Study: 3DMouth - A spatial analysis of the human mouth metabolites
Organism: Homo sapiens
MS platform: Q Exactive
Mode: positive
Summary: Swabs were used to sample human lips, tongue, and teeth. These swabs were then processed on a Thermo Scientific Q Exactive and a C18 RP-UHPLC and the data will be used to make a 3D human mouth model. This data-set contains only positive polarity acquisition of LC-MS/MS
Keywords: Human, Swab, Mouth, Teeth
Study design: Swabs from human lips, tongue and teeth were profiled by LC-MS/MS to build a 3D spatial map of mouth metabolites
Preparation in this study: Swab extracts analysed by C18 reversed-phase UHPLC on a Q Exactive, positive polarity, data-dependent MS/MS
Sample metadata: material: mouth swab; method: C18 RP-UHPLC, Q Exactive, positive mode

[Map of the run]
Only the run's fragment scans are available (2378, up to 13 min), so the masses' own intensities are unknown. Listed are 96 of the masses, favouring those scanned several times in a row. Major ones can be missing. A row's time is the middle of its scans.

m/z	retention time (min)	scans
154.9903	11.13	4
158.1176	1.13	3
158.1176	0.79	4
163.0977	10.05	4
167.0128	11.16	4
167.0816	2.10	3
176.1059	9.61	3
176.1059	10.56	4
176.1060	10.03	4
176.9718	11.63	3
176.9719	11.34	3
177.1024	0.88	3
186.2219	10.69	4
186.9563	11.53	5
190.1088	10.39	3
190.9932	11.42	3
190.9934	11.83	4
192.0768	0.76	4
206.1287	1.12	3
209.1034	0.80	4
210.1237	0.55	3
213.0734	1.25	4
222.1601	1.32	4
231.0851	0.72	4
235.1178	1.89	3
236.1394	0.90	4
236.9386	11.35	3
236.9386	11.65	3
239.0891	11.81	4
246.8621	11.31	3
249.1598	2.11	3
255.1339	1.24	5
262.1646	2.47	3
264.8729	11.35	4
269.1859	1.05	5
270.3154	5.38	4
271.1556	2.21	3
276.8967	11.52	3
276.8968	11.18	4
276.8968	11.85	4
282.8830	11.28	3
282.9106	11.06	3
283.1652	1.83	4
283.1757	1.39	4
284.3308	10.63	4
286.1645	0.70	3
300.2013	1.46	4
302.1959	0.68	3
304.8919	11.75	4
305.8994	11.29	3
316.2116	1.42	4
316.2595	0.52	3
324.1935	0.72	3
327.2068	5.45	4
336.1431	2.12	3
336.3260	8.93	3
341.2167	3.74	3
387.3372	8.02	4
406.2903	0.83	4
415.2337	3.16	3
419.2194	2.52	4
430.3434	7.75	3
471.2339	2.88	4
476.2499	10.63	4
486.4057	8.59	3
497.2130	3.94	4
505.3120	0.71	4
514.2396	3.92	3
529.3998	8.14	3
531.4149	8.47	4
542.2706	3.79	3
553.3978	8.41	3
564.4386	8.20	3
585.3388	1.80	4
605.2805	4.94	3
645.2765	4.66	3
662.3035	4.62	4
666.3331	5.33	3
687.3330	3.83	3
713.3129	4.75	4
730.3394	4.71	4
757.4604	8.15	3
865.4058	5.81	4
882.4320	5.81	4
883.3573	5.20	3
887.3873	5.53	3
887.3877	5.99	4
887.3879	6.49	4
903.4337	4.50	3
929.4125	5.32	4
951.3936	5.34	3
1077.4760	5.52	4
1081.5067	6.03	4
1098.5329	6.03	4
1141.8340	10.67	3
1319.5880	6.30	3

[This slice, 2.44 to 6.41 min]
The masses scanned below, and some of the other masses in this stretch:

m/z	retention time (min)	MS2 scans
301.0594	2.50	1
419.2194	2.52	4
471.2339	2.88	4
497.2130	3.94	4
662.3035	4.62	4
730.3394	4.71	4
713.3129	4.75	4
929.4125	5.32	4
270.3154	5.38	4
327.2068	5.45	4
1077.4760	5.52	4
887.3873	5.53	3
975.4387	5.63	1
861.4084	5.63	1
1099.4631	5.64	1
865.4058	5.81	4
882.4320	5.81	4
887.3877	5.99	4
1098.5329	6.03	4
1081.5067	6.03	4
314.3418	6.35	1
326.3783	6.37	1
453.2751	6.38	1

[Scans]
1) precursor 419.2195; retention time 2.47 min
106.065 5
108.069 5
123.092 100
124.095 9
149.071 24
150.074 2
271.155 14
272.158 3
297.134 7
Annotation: [M+H]+ of C23H26N6O2; a weak lead is Cc1ccc(NC(=O)NC(C)c2ccccn2)cc1NC(=O)NC(C)c1ccccn1 or something close to it.

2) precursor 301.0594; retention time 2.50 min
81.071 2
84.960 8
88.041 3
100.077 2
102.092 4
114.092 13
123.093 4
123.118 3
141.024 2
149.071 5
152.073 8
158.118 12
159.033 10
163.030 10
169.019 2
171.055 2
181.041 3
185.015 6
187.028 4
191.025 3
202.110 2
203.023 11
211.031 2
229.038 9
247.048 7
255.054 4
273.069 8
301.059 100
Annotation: Reads as metal adduct ion.

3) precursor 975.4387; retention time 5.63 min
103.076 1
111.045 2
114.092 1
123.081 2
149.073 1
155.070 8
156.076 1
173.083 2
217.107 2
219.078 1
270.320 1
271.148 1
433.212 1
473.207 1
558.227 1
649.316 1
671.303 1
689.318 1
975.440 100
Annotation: Ion formula probably C44H72NaO22+. This ion alone may not settle the call.

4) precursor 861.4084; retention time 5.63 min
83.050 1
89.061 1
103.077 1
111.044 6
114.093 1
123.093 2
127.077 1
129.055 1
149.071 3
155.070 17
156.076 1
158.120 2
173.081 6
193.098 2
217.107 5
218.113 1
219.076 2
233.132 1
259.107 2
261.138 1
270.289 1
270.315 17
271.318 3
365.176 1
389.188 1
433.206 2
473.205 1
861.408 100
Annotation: Low-mass fragments fit 127.077 C7H11O2+, 114.093 C6H12NO+, 103.077 C5H11O2+.

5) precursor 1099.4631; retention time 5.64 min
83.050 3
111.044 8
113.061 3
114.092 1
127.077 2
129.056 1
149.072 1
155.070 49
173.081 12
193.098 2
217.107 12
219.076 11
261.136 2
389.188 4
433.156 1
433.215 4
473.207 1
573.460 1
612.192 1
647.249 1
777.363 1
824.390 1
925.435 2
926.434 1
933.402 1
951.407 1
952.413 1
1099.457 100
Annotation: Low-mass fragments fit 113.061 C6H9O2+, 83.050 C5H7O+.

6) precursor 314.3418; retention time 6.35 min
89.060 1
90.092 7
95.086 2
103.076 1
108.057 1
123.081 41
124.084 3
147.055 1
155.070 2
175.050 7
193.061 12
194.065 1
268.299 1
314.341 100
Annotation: Composition C20H44NO+; not identified further.

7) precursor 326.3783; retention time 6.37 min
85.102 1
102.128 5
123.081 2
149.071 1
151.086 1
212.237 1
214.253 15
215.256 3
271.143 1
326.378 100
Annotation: Ion formula probably C22H48N+.

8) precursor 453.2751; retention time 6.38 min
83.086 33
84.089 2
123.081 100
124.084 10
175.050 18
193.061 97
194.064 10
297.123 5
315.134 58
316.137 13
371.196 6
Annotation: Fragment formulas: 193.061 C9H9N2O3+, 123.081 C8H11O+. Ion formula probably C27H37N2O4+.

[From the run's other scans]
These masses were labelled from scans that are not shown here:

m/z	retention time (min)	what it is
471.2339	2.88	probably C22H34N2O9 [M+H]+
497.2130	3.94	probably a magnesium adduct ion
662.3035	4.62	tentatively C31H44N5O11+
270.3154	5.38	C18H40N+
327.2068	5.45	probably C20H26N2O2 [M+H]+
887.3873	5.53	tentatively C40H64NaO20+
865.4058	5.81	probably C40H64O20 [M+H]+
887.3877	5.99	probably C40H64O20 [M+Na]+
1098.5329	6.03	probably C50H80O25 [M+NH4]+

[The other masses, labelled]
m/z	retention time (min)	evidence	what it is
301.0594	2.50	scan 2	probably a metal adduct ion
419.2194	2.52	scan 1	tentatively Cc1ccc(NC(=O)NC(C)c2ccccn2)cc1NC(=O)NC(C)c1ccccn1 or an isomer, C23H26N6O2 [M+H]+
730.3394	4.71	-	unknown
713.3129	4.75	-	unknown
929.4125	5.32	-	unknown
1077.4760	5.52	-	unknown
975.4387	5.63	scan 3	tentatively C44H72NaO22+
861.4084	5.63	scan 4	unknown
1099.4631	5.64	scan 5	unknown
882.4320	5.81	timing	probably [M+NH4]+ of the molecule that gives 865.4058 (C40H64O20)
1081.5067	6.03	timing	probably [M+H]+ of the molecule that gives 1098.5329 (C50H80O25)
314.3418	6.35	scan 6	probably C20H44NO+
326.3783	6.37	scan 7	tentatively C22H48N+
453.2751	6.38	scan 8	tentatively C27H37N2O4+

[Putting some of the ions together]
- At 5.81 min, 2 masses probably come from one molecule, C40H64O20: 865.4058 [M+H]+ and 882.4320 [M+NH4]+.
- At 6.03 min, 2 masses probably come from one molecule, C50H80O25: 1098.5329 [M+NH4]+ and 1081.5067 [M+H]+.